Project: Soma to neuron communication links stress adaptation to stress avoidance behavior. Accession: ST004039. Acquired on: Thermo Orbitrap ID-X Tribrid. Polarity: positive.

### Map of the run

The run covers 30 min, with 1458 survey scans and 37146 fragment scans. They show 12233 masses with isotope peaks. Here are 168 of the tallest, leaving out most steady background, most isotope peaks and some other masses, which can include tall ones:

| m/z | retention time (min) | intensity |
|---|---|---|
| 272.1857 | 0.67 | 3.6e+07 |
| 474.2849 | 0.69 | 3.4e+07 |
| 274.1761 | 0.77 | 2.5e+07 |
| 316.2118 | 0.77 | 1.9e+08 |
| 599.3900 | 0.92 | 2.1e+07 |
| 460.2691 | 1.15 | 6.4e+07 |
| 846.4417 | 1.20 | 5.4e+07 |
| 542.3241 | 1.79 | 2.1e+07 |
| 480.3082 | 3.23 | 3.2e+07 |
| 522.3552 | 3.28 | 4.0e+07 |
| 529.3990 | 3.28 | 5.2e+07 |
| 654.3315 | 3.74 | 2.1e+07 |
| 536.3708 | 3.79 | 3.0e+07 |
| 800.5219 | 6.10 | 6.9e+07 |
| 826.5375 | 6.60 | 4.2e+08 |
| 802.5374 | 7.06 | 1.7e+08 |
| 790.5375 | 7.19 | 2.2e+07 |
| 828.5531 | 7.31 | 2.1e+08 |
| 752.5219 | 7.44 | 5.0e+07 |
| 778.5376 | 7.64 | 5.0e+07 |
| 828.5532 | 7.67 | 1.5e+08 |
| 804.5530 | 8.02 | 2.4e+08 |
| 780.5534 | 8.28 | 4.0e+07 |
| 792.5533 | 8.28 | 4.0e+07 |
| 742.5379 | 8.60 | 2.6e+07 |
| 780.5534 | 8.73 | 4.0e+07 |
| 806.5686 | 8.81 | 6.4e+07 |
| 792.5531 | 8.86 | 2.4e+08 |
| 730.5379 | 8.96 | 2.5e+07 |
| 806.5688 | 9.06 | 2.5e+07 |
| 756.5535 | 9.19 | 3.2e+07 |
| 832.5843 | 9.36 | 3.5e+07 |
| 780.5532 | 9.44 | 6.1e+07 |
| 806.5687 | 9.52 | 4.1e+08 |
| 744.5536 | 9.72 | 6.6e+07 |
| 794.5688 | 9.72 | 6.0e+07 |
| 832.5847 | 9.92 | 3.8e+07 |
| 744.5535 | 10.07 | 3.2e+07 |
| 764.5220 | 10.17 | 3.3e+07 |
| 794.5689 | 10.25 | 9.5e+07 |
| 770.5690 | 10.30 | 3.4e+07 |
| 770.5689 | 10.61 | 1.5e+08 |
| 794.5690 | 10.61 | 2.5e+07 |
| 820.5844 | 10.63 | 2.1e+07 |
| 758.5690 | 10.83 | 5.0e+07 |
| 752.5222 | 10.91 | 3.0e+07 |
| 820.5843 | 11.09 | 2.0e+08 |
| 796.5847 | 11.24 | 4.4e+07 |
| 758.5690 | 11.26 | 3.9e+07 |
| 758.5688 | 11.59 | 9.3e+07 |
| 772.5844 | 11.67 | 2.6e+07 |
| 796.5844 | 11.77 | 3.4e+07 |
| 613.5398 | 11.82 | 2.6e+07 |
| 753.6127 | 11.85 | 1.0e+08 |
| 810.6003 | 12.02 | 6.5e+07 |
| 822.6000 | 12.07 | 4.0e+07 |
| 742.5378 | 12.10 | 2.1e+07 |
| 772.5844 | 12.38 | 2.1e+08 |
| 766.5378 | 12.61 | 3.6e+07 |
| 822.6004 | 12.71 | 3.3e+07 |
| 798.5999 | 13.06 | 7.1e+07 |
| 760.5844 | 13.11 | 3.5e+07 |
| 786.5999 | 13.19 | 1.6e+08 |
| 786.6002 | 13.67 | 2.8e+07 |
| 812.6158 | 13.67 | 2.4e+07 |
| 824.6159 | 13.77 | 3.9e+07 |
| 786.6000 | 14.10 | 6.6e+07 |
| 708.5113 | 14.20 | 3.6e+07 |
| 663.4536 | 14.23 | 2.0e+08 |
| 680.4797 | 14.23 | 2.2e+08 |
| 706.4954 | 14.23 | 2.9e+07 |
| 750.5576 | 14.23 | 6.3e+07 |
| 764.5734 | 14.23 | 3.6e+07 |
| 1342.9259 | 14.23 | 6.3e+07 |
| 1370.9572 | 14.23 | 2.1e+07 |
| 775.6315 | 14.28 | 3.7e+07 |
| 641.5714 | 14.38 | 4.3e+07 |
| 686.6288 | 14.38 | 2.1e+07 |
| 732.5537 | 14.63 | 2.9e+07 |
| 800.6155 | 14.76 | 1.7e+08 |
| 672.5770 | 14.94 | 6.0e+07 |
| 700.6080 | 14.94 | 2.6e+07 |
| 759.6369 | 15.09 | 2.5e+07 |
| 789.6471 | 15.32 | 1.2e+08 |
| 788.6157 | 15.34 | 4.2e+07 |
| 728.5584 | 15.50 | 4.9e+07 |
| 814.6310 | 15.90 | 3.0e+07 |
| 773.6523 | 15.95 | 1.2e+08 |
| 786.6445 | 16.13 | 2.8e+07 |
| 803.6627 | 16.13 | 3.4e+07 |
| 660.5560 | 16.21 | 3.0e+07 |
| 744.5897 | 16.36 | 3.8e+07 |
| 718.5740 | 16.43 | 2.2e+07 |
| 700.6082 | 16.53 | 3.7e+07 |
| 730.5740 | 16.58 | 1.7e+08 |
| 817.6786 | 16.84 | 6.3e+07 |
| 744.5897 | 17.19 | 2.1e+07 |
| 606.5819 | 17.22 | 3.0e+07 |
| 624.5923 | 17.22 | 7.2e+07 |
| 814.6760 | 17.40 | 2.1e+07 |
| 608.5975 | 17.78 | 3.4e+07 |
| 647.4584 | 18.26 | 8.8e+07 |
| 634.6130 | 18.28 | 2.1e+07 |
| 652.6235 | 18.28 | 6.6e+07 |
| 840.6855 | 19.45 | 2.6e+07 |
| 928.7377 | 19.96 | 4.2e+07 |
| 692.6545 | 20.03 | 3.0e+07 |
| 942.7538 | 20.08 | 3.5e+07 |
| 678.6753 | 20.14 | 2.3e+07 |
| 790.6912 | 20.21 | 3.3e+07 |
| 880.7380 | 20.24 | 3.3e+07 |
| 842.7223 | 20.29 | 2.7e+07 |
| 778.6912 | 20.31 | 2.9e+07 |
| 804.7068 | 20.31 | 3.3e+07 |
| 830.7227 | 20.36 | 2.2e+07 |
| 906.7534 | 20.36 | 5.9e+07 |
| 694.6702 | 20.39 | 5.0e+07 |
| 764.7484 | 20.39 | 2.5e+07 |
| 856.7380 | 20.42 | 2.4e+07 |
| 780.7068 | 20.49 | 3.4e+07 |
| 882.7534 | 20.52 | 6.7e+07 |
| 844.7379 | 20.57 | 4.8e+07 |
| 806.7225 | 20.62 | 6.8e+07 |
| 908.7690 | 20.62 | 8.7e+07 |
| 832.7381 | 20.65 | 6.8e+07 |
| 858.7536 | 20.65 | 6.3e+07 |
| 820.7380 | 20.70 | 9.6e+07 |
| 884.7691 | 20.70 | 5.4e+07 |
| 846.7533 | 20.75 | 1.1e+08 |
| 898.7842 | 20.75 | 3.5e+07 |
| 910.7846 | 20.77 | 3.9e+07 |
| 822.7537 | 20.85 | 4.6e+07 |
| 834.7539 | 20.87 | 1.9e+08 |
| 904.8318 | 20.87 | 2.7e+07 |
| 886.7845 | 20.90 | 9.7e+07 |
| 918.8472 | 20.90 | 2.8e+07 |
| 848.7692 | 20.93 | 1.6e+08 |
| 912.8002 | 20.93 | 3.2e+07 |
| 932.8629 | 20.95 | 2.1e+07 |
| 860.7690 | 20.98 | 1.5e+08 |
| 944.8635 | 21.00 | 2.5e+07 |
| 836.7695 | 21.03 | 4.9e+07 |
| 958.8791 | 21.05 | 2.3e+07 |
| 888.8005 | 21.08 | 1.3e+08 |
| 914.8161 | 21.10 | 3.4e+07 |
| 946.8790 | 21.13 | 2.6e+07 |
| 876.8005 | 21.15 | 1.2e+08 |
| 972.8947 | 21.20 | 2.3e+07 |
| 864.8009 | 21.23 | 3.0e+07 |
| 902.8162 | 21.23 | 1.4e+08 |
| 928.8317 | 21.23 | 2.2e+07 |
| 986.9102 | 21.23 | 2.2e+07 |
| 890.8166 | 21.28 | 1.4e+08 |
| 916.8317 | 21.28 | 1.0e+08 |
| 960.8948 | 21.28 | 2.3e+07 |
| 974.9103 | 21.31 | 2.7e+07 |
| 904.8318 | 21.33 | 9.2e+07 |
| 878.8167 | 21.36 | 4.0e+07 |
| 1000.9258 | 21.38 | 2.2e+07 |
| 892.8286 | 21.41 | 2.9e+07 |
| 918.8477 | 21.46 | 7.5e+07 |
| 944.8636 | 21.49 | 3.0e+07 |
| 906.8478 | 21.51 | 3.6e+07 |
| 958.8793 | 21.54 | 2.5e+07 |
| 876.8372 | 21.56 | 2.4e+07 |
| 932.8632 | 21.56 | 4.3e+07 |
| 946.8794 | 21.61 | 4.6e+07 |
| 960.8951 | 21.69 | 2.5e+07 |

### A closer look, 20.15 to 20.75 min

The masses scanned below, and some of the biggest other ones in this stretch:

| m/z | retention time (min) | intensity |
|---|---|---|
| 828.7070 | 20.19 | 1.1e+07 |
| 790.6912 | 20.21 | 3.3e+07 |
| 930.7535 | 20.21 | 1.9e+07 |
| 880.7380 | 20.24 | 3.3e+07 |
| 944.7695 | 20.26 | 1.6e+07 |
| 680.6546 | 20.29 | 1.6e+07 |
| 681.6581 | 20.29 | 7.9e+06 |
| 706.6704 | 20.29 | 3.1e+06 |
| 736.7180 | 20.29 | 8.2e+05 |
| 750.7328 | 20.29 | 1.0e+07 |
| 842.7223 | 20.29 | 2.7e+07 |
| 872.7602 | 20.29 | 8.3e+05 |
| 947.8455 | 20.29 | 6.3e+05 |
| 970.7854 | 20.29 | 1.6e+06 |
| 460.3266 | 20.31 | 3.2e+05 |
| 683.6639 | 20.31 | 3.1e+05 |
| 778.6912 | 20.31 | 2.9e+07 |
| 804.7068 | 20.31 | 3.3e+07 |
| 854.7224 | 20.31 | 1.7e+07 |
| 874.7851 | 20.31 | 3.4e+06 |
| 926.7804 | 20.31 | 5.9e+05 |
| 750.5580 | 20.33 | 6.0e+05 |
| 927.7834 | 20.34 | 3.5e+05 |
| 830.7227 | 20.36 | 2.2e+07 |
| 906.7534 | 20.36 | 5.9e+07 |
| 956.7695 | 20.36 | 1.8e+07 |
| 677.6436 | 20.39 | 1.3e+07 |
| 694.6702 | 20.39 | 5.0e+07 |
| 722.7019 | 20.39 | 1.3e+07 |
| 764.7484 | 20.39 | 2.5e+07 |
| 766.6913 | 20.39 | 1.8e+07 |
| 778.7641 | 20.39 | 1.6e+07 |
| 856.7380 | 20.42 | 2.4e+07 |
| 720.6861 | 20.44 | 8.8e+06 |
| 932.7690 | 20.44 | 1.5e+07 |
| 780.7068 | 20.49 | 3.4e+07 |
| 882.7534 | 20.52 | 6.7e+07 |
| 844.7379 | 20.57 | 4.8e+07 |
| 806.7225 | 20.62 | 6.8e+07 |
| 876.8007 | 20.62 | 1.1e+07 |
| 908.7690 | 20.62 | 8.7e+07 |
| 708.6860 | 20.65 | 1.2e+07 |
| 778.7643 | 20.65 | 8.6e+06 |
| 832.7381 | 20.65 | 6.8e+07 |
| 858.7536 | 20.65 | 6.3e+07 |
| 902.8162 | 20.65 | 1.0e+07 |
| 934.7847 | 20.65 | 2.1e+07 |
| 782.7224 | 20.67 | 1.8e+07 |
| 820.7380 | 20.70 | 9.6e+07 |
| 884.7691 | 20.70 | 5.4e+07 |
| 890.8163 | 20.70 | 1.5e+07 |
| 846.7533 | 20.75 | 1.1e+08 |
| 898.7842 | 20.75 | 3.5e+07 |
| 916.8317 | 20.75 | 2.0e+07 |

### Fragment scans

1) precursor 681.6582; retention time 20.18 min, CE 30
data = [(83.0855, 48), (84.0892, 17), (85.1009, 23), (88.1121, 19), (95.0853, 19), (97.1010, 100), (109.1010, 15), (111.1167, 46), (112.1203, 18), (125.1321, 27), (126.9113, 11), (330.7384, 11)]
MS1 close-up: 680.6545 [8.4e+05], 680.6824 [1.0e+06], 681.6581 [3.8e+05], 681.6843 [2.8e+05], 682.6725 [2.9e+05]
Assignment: Likely formula C43H82O4 ([M+NH4]+, ion C43H86NO4+). The selected precursor is its M+1 isotope peak. (p = 0.84)

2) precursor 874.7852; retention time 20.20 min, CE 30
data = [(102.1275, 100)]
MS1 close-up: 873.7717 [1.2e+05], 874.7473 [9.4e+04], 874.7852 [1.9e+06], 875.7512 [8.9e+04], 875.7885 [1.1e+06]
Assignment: Composition C55H104NO6+; not identified further. (p = 0.91) Likely class: Glycerolipids.

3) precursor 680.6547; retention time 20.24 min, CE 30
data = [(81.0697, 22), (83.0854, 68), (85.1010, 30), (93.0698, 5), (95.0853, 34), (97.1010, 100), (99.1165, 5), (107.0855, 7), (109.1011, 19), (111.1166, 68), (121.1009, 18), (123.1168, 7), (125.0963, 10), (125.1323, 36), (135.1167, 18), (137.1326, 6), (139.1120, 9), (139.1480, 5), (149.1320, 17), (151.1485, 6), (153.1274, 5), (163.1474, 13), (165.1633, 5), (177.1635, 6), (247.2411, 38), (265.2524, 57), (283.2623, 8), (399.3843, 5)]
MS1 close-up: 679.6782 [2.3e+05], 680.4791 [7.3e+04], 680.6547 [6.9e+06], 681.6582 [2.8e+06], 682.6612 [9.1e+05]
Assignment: Likely formula C43H82O4 ([M+NH4]+, ion C43H86NO4+). (p = 0.89).
Assigned peaks: m/z 283.2623 C18H35O2+; m/z 265.2524 C18H33O+; m/z 247.2411 C18H31+; m/z 177.1635 C13H21+; m/z 165.1633 C12H21+; m/z 163.1474 C12H19+; m/z 153.1274 C10H17O+; m/z 151.1485 C11H19+; m/z 149.1320 C11H17+; m/z 139.1480 C10H19+; m/z 139.1120 C9H15O+; m/z 137.1326 C10H17+; m/z 135.1167 C10H15+; m/z 125.1323 C9H17+; m/z 125.0963 C8H13O+; m/z 123.1168 C9H15+; m/z 121.1009 C9H13+; m/z 111.1166 C8H15+; m/z 109.1011 C8H13+; m/z 107.0855 C8H11+; m/z 99.1165 C7H15+; m/z 97.1010 C7H13+; m/z 95.0853 C7H11+; m/z 93.0698 C7H9+; m/z 85.1010 C6H13+; m/z 83.0854 C6H11+; m/z 81.0697 C6H9+

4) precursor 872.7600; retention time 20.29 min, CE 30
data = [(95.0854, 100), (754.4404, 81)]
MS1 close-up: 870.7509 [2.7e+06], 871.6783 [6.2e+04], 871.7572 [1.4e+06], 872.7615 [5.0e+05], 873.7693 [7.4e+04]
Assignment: Ion formula probably C55H100NO6+.

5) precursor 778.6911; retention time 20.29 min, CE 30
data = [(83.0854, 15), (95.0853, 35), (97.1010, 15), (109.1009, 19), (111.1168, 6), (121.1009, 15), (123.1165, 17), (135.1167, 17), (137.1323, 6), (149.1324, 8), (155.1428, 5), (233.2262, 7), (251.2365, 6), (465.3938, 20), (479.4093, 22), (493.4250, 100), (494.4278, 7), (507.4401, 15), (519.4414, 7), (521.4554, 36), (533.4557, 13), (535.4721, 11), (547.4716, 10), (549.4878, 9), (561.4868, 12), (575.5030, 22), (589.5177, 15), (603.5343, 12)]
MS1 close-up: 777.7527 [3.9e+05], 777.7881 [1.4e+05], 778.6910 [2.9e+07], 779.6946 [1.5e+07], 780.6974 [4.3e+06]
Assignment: Level 3: TG 45:2 | C48H88O6 | [M+NH4]+.
Assigned peaks: m/z 603.5343 C39H71O4+; m/z 589.5177 C38H69O4+; m/z 575.5030 C37H67O4+; m/z 561.4868 C36H65O4+; m/z 549.4878 C35H65O4+; m/z 547.4716 C35H63O4+; m/z 535.4721 C34H63O4+; m/z 533.4557 C34H61O4+; m/z 521.4554 C33H61O4+; m/z 507.4401 C32H59O4+; m/z 493.4250 C31H57O4+; m/z 479.4093 C30H55O4+; m/z 465.3938 C29H53O4+; m/z 251.2365 C17H31O+; m/z 233.2262 C17H29+; m/z 155.1428 C10H19O+; m/z 149.1324 C11H17+; m/z 137.1323 C10H17+; m/z 135.1167 C10H15+; m/z 123.1165 C9H15+; m/z 121.1009 C9H13+; m/z 111.1168 C8H15+; m/z 109.1009 C8H13+; m/z 97.1010 C7H13+; m/z 95.0853 C7H11+; m/z 83.0854 C6H11+

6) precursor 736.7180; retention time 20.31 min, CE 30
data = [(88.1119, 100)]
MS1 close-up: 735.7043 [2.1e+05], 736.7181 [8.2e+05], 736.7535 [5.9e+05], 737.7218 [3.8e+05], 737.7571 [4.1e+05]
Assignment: Ion formula probably C47H94NO4+. This scan alone may not settle the call. (p = 0.70)

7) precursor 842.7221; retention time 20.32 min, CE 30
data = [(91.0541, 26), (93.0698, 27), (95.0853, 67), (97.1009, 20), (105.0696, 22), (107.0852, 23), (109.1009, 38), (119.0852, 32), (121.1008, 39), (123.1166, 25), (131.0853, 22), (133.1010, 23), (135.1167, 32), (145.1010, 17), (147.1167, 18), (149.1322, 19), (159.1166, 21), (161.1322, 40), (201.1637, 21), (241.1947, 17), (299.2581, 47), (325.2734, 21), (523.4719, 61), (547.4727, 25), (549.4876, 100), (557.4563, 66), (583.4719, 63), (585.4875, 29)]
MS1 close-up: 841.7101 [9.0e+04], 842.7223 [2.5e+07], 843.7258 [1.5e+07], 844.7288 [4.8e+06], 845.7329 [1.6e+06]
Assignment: Lipid: TG 50:5 (C53H92O6, [M+NH4]+).
Assigned peaks: m/z 585.4875 C38H65O4+; m/z 583.4719 C38H63O4+; m/z 557.4563 C36H61O4+; m/z 549.4876 C35H65O4+; m/z 523.4719 C33H63O4+; m/z 325.2734 C20H37O3+; m/z 299.2581 C18H35O3+; m/z 241.1947 C18H25+; m/z 201.1637 C15H21+; m/z 161.1322 C12H17+; m/z 159.1166 C12H15+; m/z 149.1322 C11H17+; m/z 147.1167 C11H15+; m/z 145.1010 C11H13+; m/z 135.1167 C10H15+; m/z 133.1010 C10H13+; m/z 131.0853 C10H11+; m/z 123.1166 C9H15+; m/z 121.1008 C9H13+; m/z 119.0852 C9H11+; m/z 109.1009 C8H13+; m/z 107.0852 C8H11+; m/z 105.0696 C8H9+; m/z 97.1009 C7H13+; m/z 95.0853 C7H11+; m/z 93.0698 C7H9+; m/z 91.0541 C7H7+

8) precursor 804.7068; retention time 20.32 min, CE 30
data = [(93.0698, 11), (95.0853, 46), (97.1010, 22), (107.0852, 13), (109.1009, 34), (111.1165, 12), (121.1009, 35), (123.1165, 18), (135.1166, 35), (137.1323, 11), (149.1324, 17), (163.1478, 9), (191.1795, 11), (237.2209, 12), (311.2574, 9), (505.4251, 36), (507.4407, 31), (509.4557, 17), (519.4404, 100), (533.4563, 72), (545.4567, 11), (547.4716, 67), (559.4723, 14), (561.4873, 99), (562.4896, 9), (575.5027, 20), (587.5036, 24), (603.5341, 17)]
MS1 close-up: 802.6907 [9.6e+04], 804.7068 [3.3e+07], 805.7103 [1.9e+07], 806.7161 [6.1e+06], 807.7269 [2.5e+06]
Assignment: Lipid: TG 47:3 (C50H90O6, [M+NH4]+).
Assigned peaks: m/z 603.5341 C39H71O4+; m/z 587.5036 C38H67O4+; m/z 575.5027 C37H67O4+; m/z 561.4873 C36H65O4+; m/z 559.4723 C36H63O4+; m/z 547.4716 C35H63O4+; m/z 545.4567 C35H61O4+; m/z 533.4563 C34H61O4+; m/z 519.4404 C33H59O4+; m/z 509.4557 C32H61O4+; m/z 507.4407 C32H59O4+; m/z 505.4251 C32H57O4+; m/z 311.2574 C19H35O3+; m/z 237.2209 C16H29O+; m/z 191.1795 C14H23+; m/z 163.1478 C12H19+; m/z 149.1324 C11H17+; m/z 137.1323 C10H17+; m/z 135.1166 C10H15+; m/z 123.1165 C9H15+; m/z 121.1009 C9H13+; m/z 111.1165 C8H15+; m/z 109.1009 C8H13+; m/z 107.0852 C8H11+; m/z 97.1010 C7H13+; m/z 95.0853 C7H11+; m/z 93.0698 C7H9+

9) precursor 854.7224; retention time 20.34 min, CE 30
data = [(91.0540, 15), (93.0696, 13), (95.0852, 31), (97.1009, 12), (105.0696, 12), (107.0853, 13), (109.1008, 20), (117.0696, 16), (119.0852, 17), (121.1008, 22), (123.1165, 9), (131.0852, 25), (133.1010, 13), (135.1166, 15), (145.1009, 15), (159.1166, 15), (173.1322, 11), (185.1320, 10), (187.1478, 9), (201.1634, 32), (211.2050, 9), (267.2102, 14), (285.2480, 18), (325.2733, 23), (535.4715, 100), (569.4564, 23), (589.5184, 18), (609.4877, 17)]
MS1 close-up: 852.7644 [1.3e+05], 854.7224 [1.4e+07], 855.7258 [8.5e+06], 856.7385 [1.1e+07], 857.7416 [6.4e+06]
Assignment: [M+NH4]+ of TG 51:6, C54H92O6 (rule-based lipid annotation). Sum composition; the individual chains are not resolved.
Assigned peaks: m/z 609.4877 C40H65O4+; m/z 589.5184 C38H69O4+; m/z 569.4564 C37H61O4+; m/z 535.4715 C34H63O4+; m/z 325.2733 C20H37O3+; m/z 267.2102 C20H27+; m/z 211.2050 C14H27O+; m/z 201.1634 C15H21+; m/z 187.1478 C14H19+; m/z 185.1320 C14H17+; m/z 173.1322 C13H17+; m/z 159.1166 C12H15+; m/z 145.1009 C11H13+; m/z 135.1166 C10H15+; m/z 133.1010 C10H13+; m/z 131.0852 C10H11+; m/z 123.1165 C9H15+; m/z 121.1008 C9H13+; m/z 119.0852 C9H11+; m/z 117.0696 C9H9+; m/z 109.1008 C8H13+; m/z 107.0853 C8H11+; m/z 105.0696 C8H9+; m/z 97.1009 C7H13+; m/z 95.0852 C7H11+; m/z 93.0696 C7H9+; m/z 91.0540 C7H7+

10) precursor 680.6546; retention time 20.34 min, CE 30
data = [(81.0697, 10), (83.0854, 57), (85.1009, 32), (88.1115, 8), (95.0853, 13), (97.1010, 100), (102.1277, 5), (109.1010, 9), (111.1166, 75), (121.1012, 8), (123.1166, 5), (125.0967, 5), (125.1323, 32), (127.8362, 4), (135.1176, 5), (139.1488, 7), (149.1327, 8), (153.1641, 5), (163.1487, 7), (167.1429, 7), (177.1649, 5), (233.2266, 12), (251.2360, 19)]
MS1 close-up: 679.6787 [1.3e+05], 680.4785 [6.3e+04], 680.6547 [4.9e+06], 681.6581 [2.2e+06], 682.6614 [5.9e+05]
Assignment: Composition C43H86NO4+; not identified further. (p = 0.99).
Assigned peaks: m/z 251.2360 C17H31O+; m/z 233.2266 C17H29+; m/z 167.1429 C11H19O+; m/z 163.1487 C12H19+; m/z 153.1641 C11H21+; m/z 149.1327 C11H17+; m/z 139.1488 C10H19+; m/z 125.1323 C9H17+; m/z 125.0967 C8H13O+; m/z 123.1166 C9H15+; m/z 121.1012 C9H13+; m/z 111.1166 C8H15+; m/z 109.1010 C8H13+; m/z 97.1010 C7H13+; m/z 95.0853 C7H11+; m/z 85.1009 C6H13+; m/z 83.0854 C6H11+; m/z 81.0697 C6H9+

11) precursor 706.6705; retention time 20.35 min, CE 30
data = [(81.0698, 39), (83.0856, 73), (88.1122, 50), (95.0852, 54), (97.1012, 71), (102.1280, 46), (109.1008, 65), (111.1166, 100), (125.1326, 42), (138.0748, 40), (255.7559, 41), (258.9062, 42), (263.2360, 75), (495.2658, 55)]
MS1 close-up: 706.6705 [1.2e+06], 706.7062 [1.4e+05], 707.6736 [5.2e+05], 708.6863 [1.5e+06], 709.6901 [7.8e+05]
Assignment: Ion formula probably C45H88NO4+. Another ion of the same compound would help confirm this. (p = 0.58).
Assigned peaks: m/z 263.2360 C18H31O+; m/z 138.0748 C4H12NO4+; m/z 125.1326 C9H17+; m/z 111.1166 C8H15+; m/z 109.1008 C8H13+; m/z 102.1280 C6H16N+; m/z 97.1012 C7H13+; m/z 95.0852 C7H11+; m/z 88.1122 C5H14N+; m/z 83.0856 C6H11+; m/z 81.0698 C6H9+

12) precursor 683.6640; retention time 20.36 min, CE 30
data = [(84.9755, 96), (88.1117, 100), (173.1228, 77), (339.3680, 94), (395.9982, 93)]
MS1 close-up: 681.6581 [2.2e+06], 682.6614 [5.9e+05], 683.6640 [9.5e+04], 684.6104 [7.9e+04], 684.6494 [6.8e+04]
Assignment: Ion formula probably C42H87N2O4+. Another ion of the same compound would help confirm this. Some main peaks are unassigned, so the spectrum may be mixed.

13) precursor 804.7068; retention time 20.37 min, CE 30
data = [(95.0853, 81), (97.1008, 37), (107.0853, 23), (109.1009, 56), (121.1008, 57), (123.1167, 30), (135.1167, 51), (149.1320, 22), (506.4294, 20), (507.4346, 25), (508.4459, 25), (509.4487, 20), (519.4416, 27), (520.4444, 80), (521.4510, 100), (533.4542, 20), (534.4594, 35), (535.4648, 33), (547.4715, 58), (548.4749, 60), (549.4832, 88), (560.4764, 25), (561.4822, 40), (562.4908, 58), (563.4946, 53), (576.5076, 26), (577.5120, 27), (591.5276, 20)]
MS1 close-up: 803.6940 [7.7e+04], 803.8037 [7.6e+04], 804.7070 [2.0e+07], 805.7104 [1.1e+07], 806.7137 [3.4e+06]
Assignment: [M+NH4]+ of TG 47:3, C50H90O6 (rule-based lipid annotation). Only the total of carbons and double bonds is known.
Assigned peaks: m/z 547.4715 C35H63O4+; m/z 533.4542 C34H61O4+; m/z 149.1320 C11H17+; m/z 135.1167 C10H15+; m/z 123.1167 C9H15+; m/z 121.1008 C9H13+; m/z 109.1009 C8H13+; m/z 107.0853 C8H11+; m/z 97.1008 C7H13+; m/z 95.0853 C7H11+

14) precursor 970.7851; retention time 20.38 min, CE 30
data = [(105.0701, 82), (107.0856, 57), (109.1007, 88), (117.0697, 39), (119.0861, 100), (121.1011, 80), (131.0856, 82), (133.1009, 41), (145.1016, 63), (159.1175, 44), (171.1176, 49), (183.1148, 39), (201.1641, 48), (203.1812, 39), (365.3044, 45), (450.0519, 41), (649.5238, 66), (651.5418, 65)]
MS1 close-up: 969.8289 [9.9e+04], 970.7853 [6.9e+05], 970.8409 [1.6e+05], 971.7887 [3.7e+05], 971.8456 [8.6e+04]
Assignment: Composition C63H104NO6+; not identified further. (p = 1.00). Likely class: Glycerolipids.
Assigned peaks: m/z 651.5418 C39H73NO6+•; m/z 365.3044 C23H41O3+; m/z 201.1641 C15H21+; m/z 159.1175 C12H15+; m/z 145.1016 C11H13+; m/z 133.1009 C10H13+; m/z 131.0856 C10H11+; m/z 121.1011 C9H13+; m/z 119.0861 C9H11+; m/z 117.0697 C9H9+; m/z 109.1007 C8H13+; m/z 107.0856 C8H11+; m/z 105.0701 C8H9+

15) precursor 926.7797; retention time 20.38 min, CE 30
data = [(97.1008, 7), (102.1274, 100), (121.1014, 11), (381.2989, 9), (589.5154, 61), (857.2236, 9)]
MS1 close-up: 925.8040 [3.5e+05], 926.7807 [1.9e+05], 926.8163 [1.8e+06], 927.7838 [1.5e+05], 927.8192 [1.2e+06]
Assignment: Composition C56H105NNaO7+; not identified further. Another ion of the same compound would help confirm this. (p = 0.91).
Assigned peaks: m/z 589.5154 C36H70NaO4+; m/z 381.2989 C23H41O4+; m/z 121.1014 C9H13+; m/z 102.1274 C6H16N+; m/z 97.1008 C7H13+

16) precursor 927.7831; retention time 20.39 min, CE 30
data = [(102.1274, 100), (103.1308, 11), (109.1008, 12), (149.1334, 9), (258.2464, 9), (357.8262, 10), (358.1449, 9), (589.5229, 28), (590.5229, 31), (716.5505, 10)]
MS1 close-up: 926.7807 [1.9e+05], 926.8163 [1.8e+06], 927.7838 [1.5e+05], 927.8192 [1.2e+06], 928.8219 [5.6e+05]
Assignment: By mass alone: 109.1008 C8H13+, 102.1274 C6H16N+. The spectrum may be mixed.

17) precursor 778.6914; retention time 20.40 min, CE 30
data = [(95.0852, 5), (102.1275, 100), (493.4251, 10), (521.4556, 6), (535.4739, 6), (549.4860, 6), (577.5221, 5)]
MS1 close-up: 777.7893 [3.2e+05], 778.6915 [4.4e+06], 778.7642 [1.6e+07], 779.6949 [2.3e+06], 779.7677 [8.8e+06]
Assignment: Composition C48H92NO6+; not identified further. (p = 0.98). Likely class: Glycerolipids.
Assigned peaks: m/z 549.4860 C35H65O4+; m/z 521.4556 C33H61O4+; m/z 493.4251 C31H57O4+; m/z 95.0852 C7H11+

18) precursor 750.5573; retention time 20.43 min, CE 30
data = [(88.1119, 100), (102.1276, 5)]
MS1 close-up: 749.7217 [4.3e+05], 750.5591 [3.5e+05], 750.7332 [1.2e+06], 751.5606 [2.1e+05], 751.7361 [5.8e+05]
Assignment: By mass alone: 102.1276 C6H16N+, 88.1119 C5H14N+. The spectrum may be mixed.

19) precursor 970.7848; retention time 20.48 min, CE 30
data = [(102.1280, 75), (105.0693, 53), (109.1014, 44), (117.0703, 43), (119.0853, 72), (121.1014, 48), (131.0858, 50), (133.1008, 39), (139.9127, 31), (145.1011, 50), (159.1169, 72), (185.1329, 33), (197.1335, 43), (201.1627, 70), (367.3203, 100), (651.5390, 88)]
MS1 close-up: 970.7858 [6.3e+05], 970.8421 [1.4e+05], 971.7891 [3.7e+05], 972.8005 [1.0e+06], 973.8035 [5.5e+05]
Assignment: Composition C63H104NO6+; not identified further. (p = 0.99). Likely class: Glycerolipids.
Assigned peaks: m/z 367.3203 C23H43O3+; m/z 201.1627 C15H21+; m/z 185.1329 C14H17+; m/z 159.1169 C12H15+; m/z 145.1011 C11H13+; m/z 133.1008 C10H13+; m/z 131.0858 C10H11+; m/z 121.1014 C9H13+; m/z 119.0853 C9H11+; m/z 117.0703 C9H9+; m/z 109.1014 C8H13+; m/z 105.0693 C8H9+

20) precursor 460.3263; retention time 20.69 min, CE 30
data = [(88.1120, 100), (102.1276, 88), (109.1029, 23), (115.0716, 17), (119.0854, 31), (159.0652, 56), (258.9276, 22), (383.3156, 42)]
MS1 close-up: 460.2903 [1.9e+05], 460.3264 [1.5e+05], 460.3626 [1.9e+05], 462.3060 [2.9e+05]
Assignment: Formula candidates: C24H46NO7+, score 0.79. If C24H46NO7+: peaks explained: 383.3156 C23H43O4+, 159.0652 C7H11O4+, 119.0854 C9H11+. The spectrum may be mixed.

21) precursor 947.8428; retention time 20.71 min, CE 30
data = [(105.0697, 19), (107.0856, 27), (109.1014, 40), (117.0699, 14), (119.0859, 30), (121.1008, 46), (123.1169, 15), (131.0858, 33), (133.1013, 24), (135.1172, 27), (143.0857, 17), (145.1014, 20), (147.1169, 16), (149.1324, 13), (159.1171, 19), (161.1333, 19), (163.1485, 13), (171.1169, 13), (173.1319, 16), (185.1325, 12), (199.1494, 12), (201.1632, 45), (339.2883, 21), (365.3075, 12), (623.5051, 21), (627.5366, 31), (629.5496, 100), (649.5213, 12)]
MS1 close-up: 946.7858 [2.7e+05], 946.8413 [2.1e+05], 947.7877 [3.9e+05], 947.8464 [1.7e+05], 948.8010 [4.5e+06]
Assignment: By mass alone: 173.1319 C13H17+, 171.1169 C13H15+, 149.1324 C11H17+, 147.1169 C11H15+, 143.0857 C11H11+, 133.1013 C10H13+, 123.1169 C9H15+, 121.1008 C9H13+, 117.0699 C9H9+, 109.1014 C8H13+, 107.0856 C8H11+, 105.0697 C8H9+. The spectrum may be mixed.

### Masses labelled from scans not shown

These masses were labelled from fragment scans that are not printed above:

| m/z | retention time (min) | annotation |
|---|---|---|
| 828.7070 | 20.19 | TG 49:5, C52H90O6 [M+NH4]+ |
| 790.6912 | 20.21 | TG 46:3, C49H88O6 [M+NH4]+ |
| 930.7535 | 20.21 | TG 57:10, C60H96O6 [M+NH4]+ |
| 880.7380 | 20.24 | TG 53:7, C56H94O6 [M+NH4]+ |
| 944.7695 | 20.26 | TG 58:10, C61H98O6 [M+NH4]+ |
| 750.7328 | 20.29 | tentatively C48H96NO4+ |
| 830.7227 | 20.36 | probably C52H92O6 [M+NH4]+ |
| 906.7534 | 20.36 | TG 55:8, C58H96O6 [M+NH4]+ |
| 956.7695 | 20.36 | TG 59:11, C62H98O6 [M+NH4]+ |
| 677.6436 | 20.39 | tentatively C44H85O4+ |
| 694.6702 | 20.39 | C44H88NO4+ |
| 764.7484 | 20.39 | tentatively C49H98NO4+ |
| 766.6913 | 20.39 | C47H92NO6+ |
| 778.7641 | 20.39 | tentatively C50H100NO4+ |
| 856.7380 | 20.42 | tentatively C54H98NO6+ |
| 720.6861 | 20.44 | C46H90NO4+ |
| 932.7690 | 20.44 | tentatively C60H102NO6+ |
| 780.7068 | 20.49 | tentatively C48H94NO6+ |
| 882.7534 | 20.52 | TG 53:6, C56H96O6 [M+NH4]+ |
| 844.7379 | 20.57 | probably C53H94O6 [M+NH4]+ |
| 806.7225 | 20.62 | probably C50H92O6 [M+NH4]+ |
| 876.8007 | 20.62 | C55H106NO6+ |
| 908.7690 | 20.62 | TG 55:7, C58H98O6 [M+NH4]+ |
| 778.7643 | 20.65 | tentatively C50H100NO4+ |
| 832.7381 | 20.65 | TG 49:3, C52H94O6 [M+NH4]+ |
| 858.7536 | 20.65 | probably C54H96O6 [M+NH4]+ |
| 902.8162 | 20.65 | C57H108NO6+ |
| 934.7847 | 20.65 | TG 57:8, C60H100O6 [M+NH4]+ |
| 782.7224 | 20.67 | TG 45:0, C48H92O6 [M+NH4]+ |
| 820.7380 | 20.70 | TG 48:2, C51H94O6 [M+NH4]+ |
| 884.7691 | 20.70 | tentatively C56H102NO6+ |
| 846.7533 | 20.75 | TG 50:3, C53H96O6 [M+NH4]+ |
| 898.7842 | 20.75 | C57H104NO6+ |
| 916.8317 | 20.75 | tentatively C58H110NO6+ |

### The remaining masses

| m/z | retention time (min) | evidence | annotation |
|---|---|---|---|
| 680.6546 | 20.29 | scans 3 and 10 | probably C43H82O4 [M+NH4]+ |
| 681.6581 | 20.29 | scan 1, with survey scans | probably an isotope peak of 680.6546 |
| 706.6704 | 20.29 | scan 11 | tentatively C45H88NO4+ |
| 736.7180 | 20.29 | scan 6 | tentatively C47H94NO4+ |
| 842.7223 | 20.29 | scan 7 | TG 50:5, C53H92O6 [M+NH4]+ |
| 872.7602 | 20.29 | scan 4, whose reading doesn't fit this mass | unlabelled |
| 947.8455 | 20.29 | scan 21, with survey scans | probably an isotope peak of 946.8422 |
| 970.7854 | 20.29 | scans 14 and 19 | C63H104NO6+ |
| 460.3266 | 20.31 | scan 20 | unlabelled |
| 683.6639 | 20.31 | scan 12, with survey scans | probably an isotope peak of 680.6546, and not the ion that its scan alone suggests |
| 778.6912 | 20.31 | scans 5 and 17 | TG 45:2, C48H88O6 [M+NH4]+ |
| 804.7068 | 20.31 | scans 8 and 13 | TG 47:3, C50H90O6 [M+NH4]+ |
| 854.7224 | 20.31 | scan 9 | TG 51:6, C54H92O6 [M+NH4]+ |
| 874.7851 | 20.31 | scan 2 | C55H104NO6+ |
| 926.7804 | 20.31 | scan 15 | probably C56H105NNaO7+ |
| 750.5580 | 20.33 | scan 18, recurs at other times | unlabelled (perhaps background, or a peak's tail) |
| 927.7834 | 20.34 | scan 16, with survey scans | probably an isotope peak of 926.7804 |
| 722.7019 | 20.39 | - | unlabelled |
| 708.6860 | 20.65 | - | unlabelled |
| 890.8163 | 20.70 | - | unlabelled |